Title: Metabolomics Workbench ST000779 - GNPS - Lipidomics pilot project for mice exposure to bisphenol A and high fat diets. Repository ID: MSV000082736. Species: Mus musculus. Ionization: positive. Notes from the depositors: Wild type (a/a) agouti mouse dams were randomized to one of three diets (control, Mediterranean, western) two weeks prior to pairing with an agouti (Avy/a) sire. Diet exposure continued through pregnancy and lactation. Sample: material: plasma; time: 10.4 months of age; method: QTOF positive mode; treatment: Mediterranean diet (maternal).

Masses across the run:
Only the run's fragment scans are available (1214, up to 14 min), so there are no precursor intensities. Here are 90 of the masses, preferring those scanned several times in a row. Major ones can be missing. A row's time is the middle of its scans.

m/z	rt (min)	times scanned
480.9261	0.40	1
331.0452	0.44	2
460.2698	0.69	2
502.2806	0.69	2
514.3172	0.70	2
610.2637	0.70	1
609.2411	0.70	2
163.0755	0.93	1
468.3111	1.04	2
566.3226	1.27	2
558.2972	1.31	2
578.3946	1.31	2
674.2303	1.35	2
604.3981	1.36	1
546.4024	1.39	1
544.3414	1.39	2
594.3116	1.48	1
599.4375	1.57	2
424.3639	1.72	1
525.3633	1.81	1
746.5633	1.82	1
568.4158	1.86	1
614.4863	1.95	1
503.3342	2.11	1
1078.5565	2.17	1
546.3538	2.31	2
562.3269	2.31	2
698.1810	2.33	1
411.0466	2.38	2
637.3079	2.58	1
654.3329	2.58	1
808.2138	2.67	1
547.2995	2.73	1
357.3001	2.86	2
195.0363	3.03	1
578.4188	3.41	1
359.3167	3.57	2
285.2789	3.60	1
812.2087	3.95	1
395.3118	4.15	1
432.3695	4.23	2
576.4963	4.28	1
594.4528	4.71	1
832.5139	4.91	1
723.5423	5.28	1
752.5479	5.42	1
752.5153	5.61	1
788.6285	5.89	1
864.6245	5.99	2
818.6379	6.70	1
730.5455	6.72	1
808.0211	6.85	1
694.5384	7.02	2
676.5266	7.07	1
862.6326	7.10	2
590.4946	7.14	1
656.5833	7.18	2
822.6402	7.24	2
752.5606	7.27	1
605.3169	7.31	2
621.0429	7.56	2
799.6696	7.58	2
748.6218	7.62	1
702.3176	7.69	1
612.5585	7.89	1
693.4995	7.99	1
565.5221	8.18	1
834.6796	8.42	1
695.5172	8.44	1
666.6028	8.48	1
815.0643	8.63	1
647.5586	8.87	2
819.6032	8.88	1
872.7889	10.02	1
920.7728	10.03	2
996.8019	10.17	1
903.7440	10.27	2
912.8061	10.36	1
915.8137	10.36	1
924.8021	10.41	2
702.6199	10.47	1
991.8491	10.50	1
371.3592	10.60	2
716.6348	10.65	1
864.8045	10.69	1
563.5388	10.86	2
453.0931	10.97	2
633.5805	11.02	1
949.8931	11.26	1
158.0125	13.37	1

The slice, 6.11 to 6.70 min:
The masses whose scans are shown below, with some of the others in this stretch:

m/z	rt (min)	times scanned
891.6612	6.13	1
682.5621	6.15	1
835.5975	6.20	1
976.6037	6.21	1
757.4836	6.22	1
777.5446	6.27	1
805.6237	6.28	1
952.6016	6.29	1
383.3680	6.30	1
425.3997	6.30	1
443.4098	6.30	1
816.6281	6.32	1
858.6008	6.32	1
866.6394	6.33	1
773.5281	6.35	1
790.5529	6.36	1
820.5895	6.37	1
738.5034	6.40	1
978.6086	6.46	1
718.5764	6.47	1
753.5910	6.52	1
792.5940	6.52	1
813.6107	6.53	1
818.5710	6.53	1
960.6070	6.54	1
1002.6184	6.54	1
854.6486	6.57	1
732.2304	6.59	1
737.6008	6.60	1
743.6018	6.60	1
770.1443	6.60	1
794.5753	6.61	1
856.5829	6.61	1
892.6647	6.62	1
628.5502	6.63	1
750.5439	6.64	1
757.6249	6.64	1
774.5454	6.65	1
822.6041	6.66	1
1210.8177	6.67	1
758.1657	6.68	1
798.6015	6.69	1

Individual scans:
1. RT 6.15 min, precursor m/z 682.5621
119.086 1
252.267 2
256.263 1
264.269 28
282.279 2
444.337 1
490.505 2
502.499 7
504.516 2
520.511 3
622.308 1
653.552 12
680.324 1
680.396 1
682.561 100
Neutral losses: C6H10O5 to 520.511, C6H12O6 to 502.499. Fragments: 520.511 C34H66NO2+, 504.516 C34H66NO+, 502.499 C34H64NO+, 282.279 C18H36NO+, 264.269 C18H34N+. Probably HexCer 34:1;O2, C40H77NO8, as [M+H-H2O]+. Estimated probability 0.78.

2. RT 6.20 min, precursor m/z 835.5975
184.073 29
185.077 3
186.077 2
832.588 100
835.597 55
Tentative composition C47H84N2O8P+. Some main peaks are unassigned, so the spectrum may be mixed.

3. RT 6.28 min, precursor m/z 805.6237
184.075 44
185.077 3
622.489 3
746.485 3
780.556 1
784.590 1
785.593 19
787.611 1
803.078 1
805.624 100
Likely formula C47H85N2O6P ([M+H]+, ion C47H86N2O6P+). This scan alone may not settle the call. Estimated probability 0.81.

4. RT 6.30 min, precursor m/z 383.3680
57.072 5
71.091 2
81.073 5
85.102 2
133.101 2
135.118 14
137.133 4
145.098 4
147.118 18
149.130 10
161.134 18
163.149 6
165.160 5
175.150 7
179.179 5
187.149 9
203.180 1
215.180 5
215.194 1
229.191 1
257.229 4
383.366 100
Assigned ions: 187.149 C14H19+, 161.134 C12H17+, 147.118 C11H15+, 135.118 C10H15+. Tentative composition C28H47+. Estimated probability 0.88.
Possible structures (probability):
  Campesterol, CC(C)C(C)CCC(C)C1CCC2C3CC=C4CC(O)CCC4(C)C3CCC12C as [M+H-H2O]+ (0.10)
  6alpha-hydroxycampestanol, CC(C)C(C)CCC(C)C1CCC2C3CC(O)C4CC(O)CCC4(C)C3CCC12C as [M+H-2H2O]+ (0.10)
  C=C1CCC2(C)C(=CCC3C2CCC2(C)C(C(C)CCCC(C)C)CCC32)C1 as [M+H]+ (0.05)
  CC(C)CCCCC(C)C1CCC2C3CC=C4CC(O)CCC4(C)C3CCC12C as [M+H-H2O]+ (in silico) (0.04)
  CC(CCCC(C)(C)C)C1CCC2C3CC=C4CC(O)CCC4(C)C3CCC12C as [M+H-H2O]+ (0.04)
  something else (0.67)

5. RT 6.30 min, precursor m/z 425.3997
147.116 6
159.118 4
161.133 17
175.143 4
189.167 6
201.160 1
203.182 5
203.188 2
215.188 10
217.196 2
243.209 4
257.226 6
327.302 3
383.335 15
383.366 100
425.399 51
Composition C27H53O3+; not identified further. Another ion of the same compound would help confirm this. Some main peaks are unassigned, so the spectrum may be mixed.

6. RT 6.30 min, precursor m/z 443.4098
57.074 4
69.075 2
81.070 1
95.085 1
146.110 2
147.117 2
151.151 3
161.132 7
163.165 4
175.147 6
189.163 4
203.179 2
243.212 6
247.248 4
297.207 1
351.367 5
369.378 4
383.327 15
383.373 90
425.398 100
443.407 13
Neutral losses: H2O to 425.398. Assigned ions: 425.398 C27H53O3+, 243.212 C18H27+, 175.147 C13H19+, 161.132 C12H17+. Tentatively the lipid MG 24:0 (C27H54O4, [M+H]+).

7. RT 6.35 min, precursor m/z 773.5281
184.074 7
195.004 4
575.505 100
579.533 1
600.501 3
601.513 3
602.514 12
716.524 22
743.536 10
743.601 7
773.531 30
Likely formula C40H79O10P ([M+Na]+, ion C40H79NaO10P+). This scan alone may not settle the call. Estimated probability 0.80.

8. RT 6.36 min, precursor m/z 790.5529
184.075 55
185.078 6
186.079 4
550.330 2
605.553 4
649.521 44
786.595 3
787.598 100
Tentative composition C40H82NNaO10P+. Another ion of the same compound would help confirm this.

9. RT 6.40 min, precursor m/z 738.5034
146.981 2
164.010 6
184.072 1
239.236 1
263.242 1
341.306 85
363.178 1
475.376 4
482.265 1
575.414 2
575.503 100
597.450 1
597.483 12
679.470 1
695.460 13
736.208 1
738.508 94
Neutral losses: C2H8NO4P to 597.483. Tentatively the lipid PE 34:2 (C39H74NO8P, [M+Na]+). Another ion of the same compound would help confirm this. Estimated probability 0.62.

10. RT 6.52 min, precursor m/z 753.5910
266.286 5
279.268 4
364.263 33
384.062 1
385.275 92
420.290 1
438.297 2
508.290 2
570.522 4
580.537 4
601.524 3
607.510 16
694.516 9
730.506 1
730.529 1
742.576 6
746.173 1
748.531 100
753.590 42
Tentative composition C41H83N2NaO6P+. Estimated probability 0.65.

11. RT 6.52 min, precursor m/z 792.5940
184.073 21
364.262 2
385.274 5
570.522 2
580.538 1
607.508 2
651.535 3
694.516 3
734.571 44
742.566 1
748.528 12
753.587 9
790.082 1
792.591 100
Fragment formulas: 748.528 C43H75NO7P+, 184.073 C5H15NO4P+. Tentative composition C46H83NO7P+.

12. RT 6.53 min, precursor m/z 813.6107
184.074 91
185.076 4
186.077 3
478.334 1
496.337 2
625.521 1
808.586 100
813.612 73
Tentative composition C45H86N2O8P+.

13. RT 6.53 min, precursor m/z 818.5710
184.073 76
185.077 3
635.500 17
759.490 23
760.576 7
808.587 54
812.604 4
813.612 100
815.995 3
Tentative composition C47H81NO8P+.

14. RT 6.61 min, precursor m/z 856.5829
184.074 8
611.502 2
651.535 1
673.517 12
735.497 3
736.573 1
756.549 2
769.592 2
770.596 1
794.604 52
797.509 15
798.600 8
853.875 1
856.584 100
Neutral losses: C3H9N to 797.509. Tentative composition C48H84NNaO8P+. This scan alone may not settle the call.

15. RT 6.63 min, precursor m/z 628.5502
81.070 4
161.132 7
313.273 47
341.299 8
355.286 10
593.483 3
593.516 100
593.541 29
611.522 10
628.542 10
Neutral losses: NH3 to 611.522, H2O + NH3 to 593.516. Peaks explained: 593.516 C37H69O5+, 355.286 C21H39O4+, 313.273 C19H37O3+. Tentative composition C37H74NO6+. Estimated probability 0.76. Class: Glycerolipids.

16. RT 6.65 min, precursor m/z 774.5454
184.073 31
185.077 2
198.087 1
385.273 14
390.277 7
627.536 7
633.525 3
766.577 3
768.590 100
Assigned product ions: 390.277 C20H41NO4P+, 184.073 C5H15NO4P+. Composition C45H77NO7P+; not identified further.

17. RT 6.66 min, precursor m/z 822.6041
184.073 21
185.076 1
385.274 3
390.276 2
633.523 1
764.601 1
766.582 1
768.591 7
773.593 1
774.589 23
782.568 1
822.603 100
Composition C47H85NO8P+; not identified further. Estimated probability 0.94. Class: Glycerophospholipids. This scan alone may not settle the call.

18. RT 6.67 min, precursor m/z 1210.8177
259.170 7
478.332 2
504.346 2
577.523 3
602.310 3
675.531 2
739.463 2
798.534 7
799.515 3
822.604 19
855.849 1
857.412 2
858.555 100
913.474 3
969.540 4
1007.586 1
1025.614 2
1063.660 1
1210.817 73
Likely formula C61H109N11O12 ([M+Na]+, ion C61H109N11NaO12+). Estimated probability 0.71.
Possible structures for C61H109N11O12 [M+Na]+ (probability):
  Cyclosporin B, CC=CCC(C)C(O)C1C(=O)NC(C)C(=O)N(C)CC(=O)N(C)C(CC(C)C)C(=O)NC(C(C)C)C(=O)N(C)C(CC(C)C)C(=O)NC(C)C(=O)NC(C)C(=O)N(C)C(CC(C)C)C(=O)N(C)C(CC(C)C)C(=O)N(C)C(C(C)C)C(=O)N1C (0.13)
  Cyclosporin E, CC=CCC(C)C(O)C1C(=O)NC(CC)C(=O)N(C)CC(=O)N(C)C(CC(C)C)C(=O)NC(C(C)C)C(=O)N(C)C(CC(C)C)C(=O)NC(C)C(=O)NC(C)C(=O)N(C)C(CC(C)C)C(=O)N(C)C(CC(C)C)C(=O)NC(C(C)C)C(=O)N1C (0.08)
  cyclosporin A metabolite M21, CC=CCC(C)C(O)C1C(=O)NC(CC)C(=O)N(C)CC(=O)NC(CC(C)C)C(=O)NC(C(C)C)C(=O)N(C)C(CC(C)C)C(=O)NC(C)C(=O)NC(C)C(=O)N(C)C(CC(C)C)C(=O)N(C)C(CC(C)C)C(=O)N(C)C(C(C)C)C(=O)N1C (0.05)
  CC=CCC(C)C(O)C1C(=O)NC(CC)C(=O)N(C)CC(=O)N(C)C(CC(C)C)C(=O)NC(CC)C(=O)N(C)C(CC(C)C)C(=O)NC(C)C(=O)NC(C)C(=O)N(C)C(CC(C)C)C(=O)N(C)C(CC(C)C)C(=O)N(C)C(C(C)C)C(=O)N1C (0.04)
  something else (0.70)

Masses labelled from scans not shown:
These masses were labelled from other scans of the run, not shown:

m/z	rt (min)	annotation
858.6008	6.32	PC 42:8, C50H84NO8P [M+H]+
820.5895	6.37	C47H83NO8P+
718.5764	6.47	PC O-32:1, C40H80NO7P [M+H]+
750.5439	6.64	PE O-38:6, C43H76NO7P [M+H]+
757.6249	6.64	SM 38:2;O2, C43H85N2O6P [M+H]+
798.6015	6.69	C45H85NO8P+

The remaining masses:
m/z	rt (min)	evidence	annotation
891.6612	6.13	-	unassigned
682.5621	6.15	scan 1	likely HexCer 34:1;O2, C40H77NO8 [M+H-H2O]+
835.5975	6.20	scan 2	tentatively C47H84N2O8P+ (the spectrum may be mixed)
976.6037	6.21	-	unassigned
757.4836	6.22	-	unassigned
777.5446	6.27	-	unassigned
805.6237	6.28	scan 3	probably C47H85N2O6P [M+H]+
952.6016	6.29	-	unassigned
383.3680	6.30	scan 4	tentatively C28H47+
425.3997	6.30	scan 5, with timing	probably [M+H-H2O]+ of the molecule that gives 443.4098 (tentatively MG 24:0)
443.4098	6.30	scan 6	tentatively MG 24:0, C27H54O4 [M+H]+
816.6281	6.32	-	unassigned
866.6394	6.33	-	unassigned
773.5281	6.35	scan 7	probably C40H79O10P [M+Na]+
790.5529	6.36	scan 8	tentatively C40H82NNaO10P+
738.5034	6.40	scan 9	tentatively PE 34:2, C39H74NO8P [M+Na]+
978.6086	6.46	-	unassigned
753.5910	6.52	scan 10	tentatively C41H83N2NaO6P+
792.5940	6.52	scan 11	tentatively C46H83NO7P+
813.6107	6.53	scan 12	tentatively C45H86N2O8P+
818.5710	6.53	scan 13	tentatively C47H81NO8P+
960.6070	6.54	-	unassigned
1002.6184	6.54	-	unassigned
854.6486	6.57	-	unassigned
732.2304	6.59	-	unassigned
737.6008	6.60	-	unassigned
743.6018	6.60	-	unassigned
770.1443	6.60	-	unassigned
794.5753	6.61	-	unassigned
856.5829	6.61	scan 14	tentatively C48H84NNaO8P+
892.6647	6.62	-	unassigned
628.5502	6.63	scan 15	tentatively C37H74NO6+
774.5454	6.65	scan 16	probably C45H77NO7P+
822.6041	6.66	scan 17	probably C47H85NO8P+
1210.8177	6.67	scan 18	probably C61H109N11O12 [M+Na]+
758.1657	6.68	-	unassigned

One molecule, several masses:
- At 6.30 min, 2 masses probably come from one molecule, tentatively MG 24:0 (C27H54O4): 443.4098 [M+H]+ and 425.3997 [M+H-H2O]+.